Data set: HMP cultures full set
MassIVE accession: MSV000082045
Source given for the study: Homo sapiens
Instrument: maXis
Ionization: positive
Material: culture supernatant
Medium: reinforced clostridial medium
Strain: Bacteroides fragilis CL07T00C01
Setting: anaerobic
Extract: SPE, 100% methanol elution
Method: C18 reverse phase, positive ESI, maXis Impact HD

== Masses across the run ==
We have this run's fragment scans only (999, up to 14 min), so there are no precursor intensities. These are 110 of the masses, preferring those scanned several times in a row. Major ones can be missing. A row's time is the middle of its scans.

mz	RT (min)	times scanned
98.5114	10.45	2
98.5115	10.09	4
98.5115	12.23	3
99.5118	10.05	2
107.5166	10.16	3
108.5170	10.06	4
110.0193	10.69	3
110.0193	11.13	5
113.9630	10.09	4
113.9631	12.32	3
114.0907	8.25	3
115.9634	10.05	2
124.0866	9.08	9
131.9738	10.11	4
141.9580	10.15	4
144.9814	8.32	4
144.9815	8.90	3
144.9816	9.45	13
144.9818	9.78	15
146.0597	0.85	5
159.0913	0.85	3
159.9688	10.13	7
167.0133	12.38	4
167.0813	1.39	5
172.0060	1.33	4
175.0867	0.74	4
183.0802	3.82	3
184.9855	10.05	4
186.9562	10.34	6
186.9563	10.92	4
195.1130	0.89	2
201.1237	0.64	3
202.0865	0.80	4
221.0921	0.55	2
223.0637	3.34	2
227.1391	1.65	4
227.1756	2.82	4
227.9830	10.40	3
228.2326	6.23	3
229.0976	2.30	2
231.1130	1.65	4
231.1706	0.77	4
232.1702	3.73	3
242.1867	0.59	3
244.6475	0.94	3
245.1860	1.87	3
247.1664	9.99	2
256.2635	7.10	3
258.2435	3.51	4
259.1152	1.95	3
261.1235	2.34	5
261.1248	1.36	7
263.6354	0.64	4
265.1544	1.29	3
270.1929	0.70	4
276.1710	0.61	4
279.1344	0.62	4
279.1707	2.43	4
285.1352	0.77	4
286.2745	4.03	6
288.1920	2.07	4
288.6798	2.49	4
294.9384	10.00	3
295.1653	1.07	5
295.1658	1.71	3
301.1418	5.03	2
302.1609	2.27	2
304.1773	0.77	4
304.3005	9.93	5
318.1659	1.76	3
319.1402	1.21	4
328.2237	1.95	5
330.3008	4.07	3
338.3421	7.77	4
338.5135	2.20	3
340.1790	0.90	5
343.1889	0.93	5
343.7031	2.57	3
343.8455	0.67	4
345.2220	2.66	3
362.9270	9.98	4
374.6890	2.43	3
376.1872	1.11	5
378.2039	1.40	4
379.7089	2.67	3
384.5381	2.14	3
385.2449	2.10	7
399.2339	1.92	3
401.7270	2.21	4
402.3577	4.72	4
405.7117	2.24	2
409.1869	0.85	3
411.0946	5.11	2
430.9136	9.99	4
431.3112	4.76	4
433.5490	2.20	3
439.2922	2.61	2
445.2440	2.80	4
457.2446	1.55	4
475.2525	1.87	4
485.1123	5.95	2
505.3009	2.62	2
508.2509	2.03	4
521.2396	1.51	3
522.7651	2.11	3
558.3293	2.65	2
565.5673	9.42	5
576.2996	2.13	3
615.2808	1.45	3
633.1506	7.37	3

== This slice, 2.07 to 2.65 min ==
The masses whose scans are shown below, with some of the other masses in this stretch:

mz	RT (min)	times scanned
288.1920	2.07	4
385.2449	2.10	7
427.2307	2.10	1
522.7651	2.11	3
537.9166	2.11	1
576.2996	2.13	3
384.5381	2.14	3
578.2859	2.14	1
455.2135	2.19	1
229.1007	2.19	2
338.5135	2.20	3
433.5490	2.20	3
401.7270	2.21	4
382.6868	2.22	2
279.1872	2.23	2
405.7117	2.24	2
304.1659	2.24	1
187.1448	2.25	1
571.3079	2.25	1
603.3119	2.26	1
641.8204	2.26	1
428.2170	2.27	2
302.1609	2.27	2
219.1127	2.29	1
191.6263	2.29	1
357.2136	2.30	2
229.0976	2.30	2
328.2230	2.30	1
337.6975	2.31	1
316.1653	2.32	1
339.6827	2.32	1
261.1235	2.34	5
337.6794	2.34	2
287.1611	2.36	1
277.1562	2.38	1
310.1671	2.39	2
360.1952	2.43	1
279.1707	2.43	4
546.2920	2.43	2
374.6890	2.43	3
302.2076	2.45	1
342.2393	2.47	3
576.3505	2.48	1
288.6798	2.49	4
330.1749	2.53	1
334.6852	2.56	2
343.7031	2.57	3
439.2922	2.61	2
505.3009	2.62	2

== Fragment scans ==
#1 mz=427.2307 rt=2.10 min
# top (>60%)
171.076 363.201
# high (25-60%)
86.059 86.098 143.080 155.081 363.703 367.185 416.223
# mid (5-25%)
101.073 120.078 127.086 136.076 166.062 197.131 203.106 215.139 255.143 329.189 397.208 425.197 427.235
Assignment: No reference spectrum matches. No confident formula. Small ions: 136.076 C8H10NO+, 86.059 C4H8NO+. Often a marker: 136.076 (tyrosine immonium); isomers are possible.

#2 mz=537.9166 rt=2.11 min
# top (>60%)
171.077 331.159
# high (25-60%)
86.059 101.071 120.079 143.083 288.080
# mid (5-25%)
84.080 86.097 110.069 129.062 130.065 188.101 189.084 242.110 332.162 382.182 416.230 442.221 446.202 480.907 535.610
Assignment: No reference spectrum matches. No confident formula. Small ions: 130.065 C9H8N+, 101.071 C4H9N2O+, 86.097 C5H12N+, 86.059 C4H8NO+, 84.080 C5H10N+. Often a marker: 86.097 (leucine or isoleucine immonium), 84.080 (lysine or pipecolate immonium); isomers are possible.

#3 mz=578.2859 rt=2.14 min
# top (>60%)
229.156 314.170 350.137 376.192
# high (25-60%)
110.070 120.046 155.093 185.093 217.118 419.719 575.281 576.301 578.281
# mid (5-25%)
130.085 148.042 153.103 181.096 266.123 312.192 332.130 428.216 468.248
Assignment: Ion C24H44N5O9S+, likely [M+H]+ of C24H43N5O9S; structure open. Estimated probability 0.83.
Annotated peaks: m/z 578.281 C24H44N5O9S+ (precursor) | m/z 350.137 C13H24N3O6S+ | m/z 312.192 C15H26N3O4+ | m/z 229.156 C11H21N2O3+ | m/z 217.118 C9H17N2O4+ | m/z 185.093 C11H11N3+• | m/z 155.093 C6H11N4O+ | m/z 153.103 C8H13N2O+ | m/z 148.042 C5H10NO2S+ | m/z 110.070 C5H8N3+
Candidates for C24H43N5O9S [M+H]+, with the chance of each: CC(C)CC(NC(=O)C1CCCN1C(=O)C(CCS(C)=O)NC(=O)C(NC(=O)C(N)C(C)O)C(C)O)C(=O)O (in silico), p=0.07 | CCC(C)C(NC(=O)C1CCCN1C(=O)C(CCS(C)=O)NC(=O)C(NC(=O)C(N)C(C)O)C(C)O)C(=O)O (in silico), p=0.03 | not listed, p=0.90

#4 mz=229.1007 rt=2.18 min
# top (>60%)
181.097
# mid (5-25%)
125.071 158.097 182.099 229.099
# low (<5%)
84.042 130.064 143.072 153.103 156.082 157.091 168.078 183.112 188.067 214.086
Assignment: Tentatively cyclo(methionylpropyl), CSCCC1NC(=O)C2CCCN2C1=O or a related isomer (C10H16N2O2S, [M+H]+). Estimated probability 0.64.
Annotated peaks: m/z 229.099 C10H17N2O2S+ (precursor) | m/z 181.097 C9H13N2O2+ loss of CH4S | m/z 125.071 C6H9N2O+

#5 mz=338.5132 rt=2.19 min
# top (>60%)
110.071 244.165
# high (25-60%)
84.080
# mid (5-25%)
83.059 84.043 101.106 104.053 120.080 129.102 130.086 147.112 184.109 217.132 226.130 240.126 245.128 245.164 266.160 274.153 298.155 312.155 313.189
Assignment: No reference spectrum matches. No confident formula. Small ions: 101.106 C5H13N2+, 84.080 C5H10N+. Often a marker: 84.080 (lysine or pipecolate immonium); isomers are possible.

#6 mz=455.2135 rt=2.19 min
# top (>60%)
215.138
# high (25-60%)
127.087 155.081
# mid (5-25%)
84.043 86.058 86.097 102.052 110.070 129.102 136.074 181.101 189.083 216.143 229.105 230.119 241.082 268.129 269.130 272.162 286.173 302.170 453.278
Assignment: Ion formula probably C20H31N4O8+. Estimated probability 0.55.
Annotated peaks: m/z 302.170 C13H24N3O5+ | m/z 268.129 C12H18N3O4+ | m/z 241.082 C10H13N2O5+ | m/z 230.119 C14H16NO2+ | m/z 215.138 C10H19N2O3+ | m/z 181.101 C14H13+ | m/z 155.081 C7H11N2O2+ | m/z 129.102 C6H13N2O+ | m/z 127.087 C6H11N2O+ | m/z 110.070 C5H8N3+ | m/z 86.097 C5H12N+ | m/z 84.043 C4H6NO+
Candidates for C20H30N4O8 [M+H]+, with the chance of each: CC(C)C(NC(=O)C1CCCN1C(=O)C(CCC(=O)O)NC(=O)C1CCC(=O)N1)C(=O)O (in silico), p=0.11 | not listed, p=0.89

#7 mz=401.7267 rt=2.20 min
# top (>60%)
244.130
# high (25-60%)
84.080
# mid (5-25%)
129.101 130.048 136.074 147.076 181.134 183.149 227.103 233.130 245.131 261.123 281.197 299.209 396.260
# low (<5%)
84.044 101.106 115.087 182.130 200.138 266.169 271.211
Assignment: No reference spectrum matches. No confident formula. Small ions: 147.076 C5H11N2O3+, 84.080 C5H10N+. Often a marker: 84.080 (lysine or pipecolate immonium); isomers are possible.

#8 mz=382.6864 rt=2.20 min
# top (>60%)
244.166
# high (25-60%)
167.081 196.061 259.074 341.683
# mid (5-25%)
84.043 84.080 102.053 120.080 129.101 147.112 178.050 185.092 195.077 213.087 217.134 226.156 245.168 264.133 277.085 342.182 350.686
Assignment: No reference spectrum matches. No confident formula. Small ions: 147.112 C6H15N2O2+, 84.080 C5H10N+. Often a marker: 84.080 (lysine or pipecolate immonium); isomers are possible.

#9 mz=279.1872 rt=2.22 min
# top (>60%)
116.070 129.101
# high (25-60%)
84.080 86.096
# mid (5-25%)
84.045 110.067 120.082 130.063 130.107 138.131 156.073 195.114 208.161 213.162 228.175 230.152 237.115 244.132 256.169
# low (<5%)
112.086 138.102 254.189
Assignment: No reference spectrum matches. No confident formula. Small ions: 86.096 C5H12N+, 84.080 C5H10N+. Often a marker: 86.096 (leucine or isoleucine immonium), 84.080 (lysine or pipecolate immonium); isomers are possible.

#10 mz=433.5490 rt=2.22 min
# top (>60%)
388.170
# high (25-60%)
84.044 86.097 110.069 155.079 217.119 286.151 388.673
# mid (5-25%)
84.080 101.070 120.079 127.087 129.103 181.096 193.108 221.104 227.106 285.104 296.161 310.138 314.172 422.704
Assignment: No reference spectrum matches. No confident formula. Small ions: 129.103 C6H13N2O+, 127.087 C6H11N2O+, 101.070 C4H9N2O+, 86.097 C5H12N+, 84.080 C5H10N+, 84.044 C4H6NO+. Often a marker: 86.097 (leucine or isoleucine immonium), 84.080 (lysine or pipecolate immonium), 84.044 (glutamate or glutamine fragment); isomers are possible.

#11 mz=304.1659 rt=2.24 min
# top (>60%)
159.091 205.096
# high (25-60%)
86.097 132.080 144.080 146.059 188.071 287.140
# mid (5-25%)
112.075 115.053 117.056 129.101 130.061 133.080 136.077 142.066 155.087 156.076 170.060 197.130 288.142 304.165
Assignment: Tentatively Val-trp, CC(C)C(N)C(=O)NC(Cc1c[nH]c2ccccc12)C(=O)O or a related isomer (C16H21N3O3, [M+H]+). Estimated probability 0.57.
Annotated peaks: m/z 304.165 C16H22N3O3+ (precursor) | m/z 287.140 C16H19N2O3+ loss of NH3 | m/z 205.096 C11H13N2O2+ loss of C5H9NO | m/z 197.130 C10H17N2O2+ | m/z 188.071 C11H10NO2+ | m/z 170.060 C11H8NO+ | m/z 159.091 C10H11N2+ | m/z 156.076 C6H10N3O2+ | m/z 146.059 C9H8NO+ | m/z 144.080 C10H10N+ | m/z 142.066 C10H8N+ | m/z 136.077 C8H10NO+ | m/z 132.080 C9H10N+ | m/z 130.061 C4H8N3O2+ | m/z 129.101 C6H13N2O+ | m/z 117.056 C8H7N+• | m/z 115.053 C9H7+ | m/z 112.075 C6H10NO+ | m/z 86.097 C5H12N+

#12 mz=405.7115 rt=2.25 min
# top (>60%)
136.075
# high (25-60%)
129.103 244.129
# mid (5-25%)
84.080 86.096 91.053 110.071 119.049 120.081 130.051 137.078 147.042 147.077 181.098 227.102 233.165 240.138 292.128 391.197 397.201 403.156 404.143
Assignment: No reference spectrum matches. No confident formula. Small ions: 129.103 C6H13N2O+, 120.081 C8H10N+, 86.096 C5H12N+, 84.080 C5H10N+. Often a marker: 120.081 (phenylalanine immonium), 86.096 (leucine or isoleucine immonium), 84.080 (lysine or pipecolate immonium); isomers are possible.

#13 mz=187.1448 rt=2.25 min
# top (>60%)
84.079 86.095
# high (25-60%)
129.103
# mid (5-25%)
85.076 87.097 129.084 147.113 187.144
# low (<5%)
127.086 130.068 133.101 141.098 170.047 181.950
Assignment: Ion C9H19N2O2+, likely [M+H]+ of C9H18N2O2; structure open. A better scan would help confirm this. Estimated probability 0.71.
Annotated peaks: m/z 187.144 C9H19N2O2+ (precursor) | m/z 147.113 C6H15N2O2+ loss of C3H4 | m/z 129.103 C6H13N2O+ loss of C3H6O | m/z 86.095 C5H12N+ | m/z 85.076 C4H9N2+

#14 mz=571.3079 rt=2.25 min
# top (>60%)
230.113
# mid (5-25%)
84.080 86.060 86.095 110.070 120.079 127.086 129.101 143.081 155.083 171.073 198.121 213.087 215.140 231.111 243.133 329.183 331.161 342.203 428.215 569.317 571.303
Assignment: Ion C25H43N6O9+, likely [M+H]+ of C25H42N6O9; structure open. Estimated probability 0.84.
Annotated peaks: m/z 571.303 C25H43N6O9+ (precursor) | m/z 342.203 C16H28N3O5+ | m/z 331.161 C13H23N4O6+ | m/z 243.133 C11H19N2O4+ | m/z 230.113 C9H16N3O4+ | m/z 215.140 C10H19N2O3+ | m/z 143.081 C6H11N2O2+ | m/z 129.101 C6H13N2O+ | m/z 127.086 C6H11N2O+ | m/z 120.079 C8H10N+ | m/z 86.060 C4H8NO+ | m/z 84.080 C5H10N+

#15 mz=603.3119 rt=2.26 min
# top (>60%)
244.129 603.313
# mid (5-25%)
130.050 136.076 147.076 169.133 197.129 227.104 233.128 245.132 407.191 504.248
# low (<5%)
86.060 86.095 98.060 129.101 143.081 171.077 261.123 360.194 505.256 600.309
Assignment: Likely CC(C)C(N)C(=O)N1CCCC1C(=O)NC(Cc1ccc(O)cc1)C(=O)N1CCCC1C(=O)NC(CCC(N)=O)C(=O)O or a close isomer (C29H42N6O8, [M+H]+). Estimated probability 0.75. Likely class: Polypeptides.
Annotated peaks: m/z 603.313 C29H43N6O8+ (precursor) | m/z 407.191 C19H27N4O6+ | m/z 261.123 C14H17N2O3+ | m/z 244.129 C10H18N3O4+ | m/z 233.128 C13H17N2O2+ | m/z 197.129 C10H17N2O2+ | m/z 171.077 C7H11N2O3+ | m/z 169.133 C9H17N2O+ | m/z 147.076 C5H11N2O3+ | m/z 143.081 C6H11N2O2+ | m/z 136.076 C8H10NO+ | m/z 130.050 C5H8NO3+ | m/z 129.101 C6H13N2O+ | m/z 98.060 C5H8NO+ | m/z 86.060 C4H8NO+

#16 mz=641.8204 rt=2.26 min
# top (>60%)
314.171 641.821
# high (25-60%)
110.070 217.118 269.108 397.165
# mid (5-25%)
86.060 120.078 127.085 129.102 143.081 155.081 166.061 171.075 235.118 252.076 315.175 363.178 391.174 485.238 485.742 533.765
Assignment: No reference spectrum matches. No confident formula. Small ions: 143.081 C6H11N2O2+, 86.060 C4H8NO+.

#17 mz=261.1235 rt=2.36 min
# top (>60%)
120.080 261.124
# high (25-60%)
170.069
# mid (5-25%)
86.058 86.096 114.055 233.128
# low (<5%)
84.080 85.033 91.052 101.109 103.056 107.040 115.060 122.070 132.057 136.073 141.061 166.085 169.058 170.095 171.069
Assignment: Composition C14H17N2O3+; not identified further. Estimated probability 1.00. Likely class: Carboxylic acids and derivatives.
Annotated peaks: m/z 261.124 C14H17N2O3+ (precursor) | m/z 233.128 C13H17N2O2+ loss of CO | m/z 170.095 C12H12N+ loss of C2H5NO3 | m/z 170.069 C7H10N2O3+• | m/z 120.080 C8H10N+ | m/z 114.055 C5H8NO2+ | m/z 86.096 C5H12N+ | m/z 84.080 C5H10N+

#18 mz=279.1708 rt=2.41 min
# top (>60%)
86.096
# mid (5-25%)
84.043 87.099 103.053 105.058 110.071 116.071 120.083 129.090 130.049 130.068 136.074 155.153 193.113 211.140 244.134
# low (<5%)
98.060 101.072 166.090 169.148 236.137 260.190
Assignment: Ion C15H23N2O3+, likely [M+H]+ of C15H22N2O3; structure open. Estimated probability 0.94.
Annotated peaks: m/z 244.134 C15H18NO2+ loss of H2O + NH3 | m/z 155.153 C9H19N2+ | m/z 136.074 C8H10NO+ | m/z 130.049 C5H8NO3+ | m/z 129.090 C7H13O2+ | m/z 116.071 C5H10NO2+ | m/z 103.053 C8H7+ | m/z 98.060 C5H8NO+ | m/z 86.096 C5H12N+ | m/z 84.043 C4H6NO+
Candidates for C15H22N2O3 [M+H]+, with the chance of each: H-Leu-Phe-OH, CC(C)CC(N)C(=O)NC(Cc1ccccc1)C(=O)O, p=0.15 | not listed, p=0.85

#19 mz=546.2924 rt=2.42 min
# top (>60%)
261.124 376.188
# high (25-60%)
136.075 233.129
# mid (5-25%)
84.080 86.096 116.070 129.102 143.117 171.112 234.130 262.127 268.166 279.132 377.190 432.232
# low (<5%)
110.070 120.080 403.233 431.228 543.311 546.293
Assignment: Ion C27H40N5O7+, likely [M+H]+ of C27H39N5O7; structure open. Estimated probability 0.99. Likely class: Polypeptides.
Annotated peaks: m/z 546.293 C27H40N5O7+ (precursor) | m/z 431.228 C22H31N4O5+ | m/z 403.233 C21H31N4O4+ | m/z 279.132 C14H19N2O4+ | m/z 268.166 C13H22N3O3+ | m/z 261.124 C14H17N2O3+ | m/z 233.129 C13H17N2O2+ | m/z 171.112 C8H15N2O2+ | m/z 136.075 C8H10NO+ | m/z 129.102 C6H13N2O+ | m/z 120.080 C8H10N+ | m/z 116.070 C5H10NO2+ | m/z 86.096 C5H12N+ | m/z 84.080 C5H10N+
Candidates for C27H39N5O7 [M+H]+, with the chance of each: CC(N)C(=O)NC(C(=O)N1CCCC1C(=O)NC(Cc1ccc(O)cc1)C(=O)N1CCCC1C(=O)O)C(C)C, p=0.09 | CCC(C)C(NC(=O)CN)C(=O)N1CCCC1C(=O)NC(Cc1ccc(O)cc1)C(=O)N1CCCC1C(=O)O (in silico), p=0.03 | not listed, p=0.88

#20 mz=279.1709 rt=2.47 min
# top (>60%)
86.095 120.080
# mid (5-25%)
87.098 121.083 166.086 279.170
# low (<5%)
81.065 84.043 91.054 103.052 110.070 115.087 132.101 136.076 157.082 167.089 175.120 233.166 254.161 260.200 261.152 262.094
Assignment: Level 3: C15H22N2O3 | [M+H]+ | H-Leu-Phe-OH or isomer | CC(C)CC(N)C(=O)NC(Cc1ccccc1)C(=O)O.
Annotated peaks: m/z 279.170 C15H23N2O3+ (precursor) | m/z 166.086 C9H12NO2+ | m/z 120.080 C8H10N+ | m/z 86.095 C5H12N+

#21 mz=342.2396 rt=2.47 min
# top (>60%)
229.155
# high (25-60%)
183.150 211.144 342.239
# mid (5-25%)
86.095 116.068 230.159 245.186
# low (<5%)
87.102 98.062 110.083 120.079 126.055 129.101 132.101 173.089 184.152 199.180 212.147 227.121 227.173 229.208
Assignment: Level 3: C17H31N3O4 | [M+H]+ | diprotin A or isomer | CCC(C)C(N)C(=O)N1CCCC1C(=O)NC(C(=O)O)C(C)CC.
Annotated peaks: m/z 342.239 C17H32N3O4+ (precursor) | m/z 229.155 C11H21N2O3+ | m/z 211.144 C11H19N2O2+ | m/z 183.150 C10H19N2O+ | m/z 132.101 C6H14NO2+ | m/z 126.055 C6H8NO2+ | m/z 86.095 C5H12N+

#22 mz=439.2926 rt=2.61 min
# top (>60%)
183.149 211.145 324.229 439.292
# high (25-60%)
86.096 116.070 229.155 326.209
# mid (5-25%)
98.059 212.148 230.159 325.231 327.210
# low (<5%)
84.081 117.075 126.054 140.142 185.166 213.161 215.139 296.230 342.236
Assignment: Ion C22H39N4O5+, likely [M+H]+ of C22H38N4O5; structure open. Estimated probability 0.97.
Annotated peaks: m/z 439.292 C22H39N4O5+ (precursor) | m/z 229.155 C11H21N2O3+ | m/z 215.139 C10H19N2O3+ | m/z 211.145 C11H19N2O2+ | m/z 183.149 C10H19N2O+ | m/z 116.070 C5H10NO2+ | m/z 98.059 C5H8NO+ | m/z 86.096 C5H12N+
Candidates for C22H38N4O5 [M+H]+, with the chance of each: CC(C)CC(N)C(=O)N1CCCC1C(=O)NC(CC(C)C)C(=O)N1CCCC1C(=O)O (in silico), p=0.07 | CCC(C)C(N)C(=O)N1CCCC1C(=O)NC(CC(C)C)C(=O)N1CCCC1C(=O)O (in silico), p=0.04 | CCC(C)C(NC(=O)C1CCCN1C(=O)C(N)CC(C)C)C(=O)N1CCCC1C(=O)O (in silico), p=0.03 | not listed, p=0.86

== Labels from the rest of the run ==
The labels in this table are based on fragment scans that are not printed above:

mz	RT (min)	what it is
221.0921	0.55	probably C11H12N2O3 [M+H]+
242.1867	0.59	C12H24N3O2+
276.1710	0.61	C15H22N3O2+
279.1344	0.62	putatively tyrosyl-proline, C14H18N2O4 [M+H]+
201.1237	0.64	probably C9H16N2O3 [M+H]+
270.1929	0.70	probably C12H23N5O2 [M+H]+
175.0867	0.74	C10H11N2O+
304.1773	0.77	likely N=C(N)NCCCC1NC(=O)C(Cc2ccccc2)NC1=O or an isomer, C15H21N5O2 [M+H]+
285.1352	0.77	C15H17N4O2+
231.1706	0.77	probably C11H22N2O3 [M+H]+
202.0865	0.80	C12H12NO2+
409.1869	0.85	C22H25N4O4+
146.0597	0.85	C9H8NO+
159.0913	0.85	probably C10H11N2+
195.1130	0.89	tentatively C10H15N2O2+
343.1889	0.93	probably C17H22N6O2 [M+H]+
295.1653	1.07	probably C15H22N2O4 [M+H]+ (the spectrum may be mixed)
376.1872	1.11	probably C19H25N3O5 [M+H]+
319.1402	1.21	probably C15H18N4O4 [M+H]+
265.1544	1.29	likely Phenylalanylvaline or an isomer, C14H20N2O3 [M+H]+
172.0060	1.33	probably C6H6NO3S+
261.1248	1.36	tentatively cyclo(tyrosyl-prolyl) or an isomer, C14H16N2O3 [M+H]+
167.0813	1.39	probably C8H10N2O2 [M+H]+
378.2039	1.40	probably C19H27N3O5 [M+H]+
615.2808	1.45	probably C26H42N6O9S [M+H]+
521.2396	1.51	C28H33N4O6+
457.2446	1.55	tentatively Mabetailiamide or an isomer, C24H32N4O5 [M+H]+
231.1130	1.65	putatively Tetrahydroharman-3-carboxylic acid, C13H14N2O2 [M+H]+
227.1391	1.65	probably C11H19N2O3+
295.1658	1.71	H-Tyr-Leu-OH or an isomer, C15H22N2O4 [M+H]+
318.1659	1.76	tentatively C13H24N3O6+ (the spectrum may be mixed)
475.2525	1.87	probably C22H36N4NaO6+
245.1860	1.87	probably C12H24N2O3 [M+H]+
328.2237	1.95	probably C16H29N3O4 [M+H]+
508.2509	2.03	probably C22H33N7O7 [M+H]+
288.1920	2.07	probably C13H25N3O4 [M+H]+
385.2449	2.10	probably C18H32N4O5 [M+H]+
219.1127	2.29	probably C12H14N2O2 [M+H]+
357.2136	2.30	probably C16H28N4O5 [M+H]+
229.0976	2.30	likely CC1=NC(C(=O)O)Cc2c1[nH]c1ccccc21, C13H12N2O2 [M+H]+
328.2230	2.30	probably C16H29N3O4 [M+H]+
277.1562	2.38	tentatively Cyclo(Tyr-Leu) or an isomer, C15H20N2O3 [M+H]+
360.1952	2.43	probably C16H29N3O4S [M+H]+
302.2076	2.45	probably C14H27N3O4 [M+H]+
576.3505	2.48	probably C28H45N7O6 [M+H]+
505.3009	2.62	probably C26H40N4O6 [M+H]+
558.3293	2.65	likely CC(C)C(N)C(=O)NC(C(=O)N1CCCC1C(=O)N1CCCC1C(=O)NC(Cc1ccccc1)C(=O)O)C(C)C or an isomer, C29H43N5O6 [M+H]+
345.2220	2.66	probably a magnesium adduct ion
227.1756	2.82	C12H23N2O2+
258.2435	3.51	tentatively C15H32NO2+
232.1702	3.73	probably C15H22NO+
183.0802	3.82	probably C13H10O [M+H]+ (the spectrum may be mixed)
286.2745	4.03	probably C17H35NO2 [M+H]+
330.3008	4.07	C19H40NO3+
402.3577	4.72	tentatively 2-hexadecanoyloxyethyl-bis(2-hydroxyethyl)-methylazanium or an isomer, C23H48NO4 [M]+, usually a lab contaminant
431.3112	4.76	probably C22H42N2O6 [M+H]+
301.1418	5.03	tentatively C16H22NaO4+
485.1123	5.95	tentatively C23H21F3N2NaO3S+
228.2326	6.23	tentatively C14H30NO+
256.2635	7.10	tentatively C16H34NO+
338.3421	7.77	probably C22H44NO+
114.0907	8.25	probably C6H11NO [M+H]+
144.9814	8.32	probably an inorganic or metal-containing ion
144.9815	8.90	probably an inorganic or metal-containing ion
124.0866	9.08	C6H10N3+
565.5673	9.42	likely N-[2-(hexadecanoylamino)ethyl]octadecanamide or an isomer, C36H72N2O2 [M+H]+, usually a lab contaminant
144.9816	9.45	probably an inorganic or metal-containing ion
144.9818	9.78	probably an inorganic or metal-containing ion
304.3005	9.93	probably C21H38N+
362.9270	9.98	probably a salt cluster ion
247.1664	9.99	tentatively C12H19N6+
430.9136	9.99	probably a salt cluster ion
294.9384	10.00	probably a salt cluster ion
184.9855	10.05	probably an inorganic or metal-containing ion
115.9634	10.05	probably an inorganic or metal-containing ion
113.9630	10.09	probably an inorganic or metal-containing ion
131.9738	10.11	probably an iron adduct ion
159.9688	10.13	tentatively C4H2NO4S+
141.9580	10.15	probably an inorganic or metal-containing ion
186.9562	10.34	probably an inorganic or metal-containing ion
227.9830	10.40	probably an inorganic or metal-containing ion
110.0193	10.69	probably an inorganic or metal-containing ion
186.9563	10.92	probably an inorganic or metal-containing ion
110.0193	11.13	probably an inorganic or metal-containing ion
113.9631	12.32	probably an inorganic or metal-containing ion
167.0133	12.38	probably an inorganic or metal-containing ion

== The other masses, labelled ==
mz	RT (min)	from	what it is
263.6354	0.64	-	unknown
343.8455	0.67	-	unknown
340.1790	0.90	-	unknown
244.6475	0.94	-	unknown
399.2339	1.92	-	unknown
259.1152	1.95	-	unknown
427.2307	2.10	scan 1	unknown
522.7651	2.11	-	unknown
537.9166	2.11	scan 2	unknown
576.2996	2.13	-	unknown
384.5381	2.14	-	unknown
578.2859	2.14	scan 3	probably C24H43N5O9S [M+H]+
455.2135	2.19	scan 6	tentatively C20H31N4O8+
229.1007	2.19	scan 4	tentatively cyclo(methionylpropyl) or an isomer, C10H16N2O2S [M+H]+
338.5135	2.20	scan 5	unknown
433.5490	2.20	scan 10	unknown
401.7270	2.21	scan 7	unknown
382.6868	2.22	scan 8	unknown
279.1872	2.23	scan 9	unknown
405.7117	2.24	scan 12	unknown
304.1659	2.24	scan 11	tentatively Val-trp or an isomer, C16H21N3O3 [M+H]+
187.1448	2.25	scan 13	probably C9H18N2O2 [M+H]+
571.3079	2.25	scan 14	probably C25H42N6O9 [M+H]+
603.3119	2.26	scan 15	likely CC(C)C(N)C(=O)N1CCCC1C(=O)NC(Cc1ccc(O)cc1)C(=O)N1CCCC1C(=O)NC(CCC(N)=O)C(=O)O or an isomer, C29H42N6O8 [M+H]+
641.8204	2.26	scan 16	unknown
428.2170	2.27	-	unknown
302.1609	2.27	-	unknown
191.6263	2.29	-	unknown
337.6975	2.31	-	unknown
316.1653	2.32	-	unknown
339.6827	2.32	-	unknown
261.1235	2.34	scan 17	C14H17N2O3+
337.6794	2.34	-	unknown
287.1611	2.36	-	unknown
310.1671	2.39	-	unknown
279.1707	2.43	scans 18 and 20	tentatively H-Leu-Phe-OH or an isomer, C15H22N2O3 [M+H]+
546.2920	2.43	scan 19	probably C27H39N5O7 [M+H]+
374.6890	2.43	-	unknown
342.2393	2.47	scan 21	tentatively diprotin A or an isomer, C17H31N3O4 [M+H]+
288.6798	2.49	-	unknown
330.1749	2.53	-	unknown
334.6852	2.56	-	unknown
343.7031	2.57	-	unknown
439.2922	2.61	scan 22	probably C22H38N4O5 [M+H]+
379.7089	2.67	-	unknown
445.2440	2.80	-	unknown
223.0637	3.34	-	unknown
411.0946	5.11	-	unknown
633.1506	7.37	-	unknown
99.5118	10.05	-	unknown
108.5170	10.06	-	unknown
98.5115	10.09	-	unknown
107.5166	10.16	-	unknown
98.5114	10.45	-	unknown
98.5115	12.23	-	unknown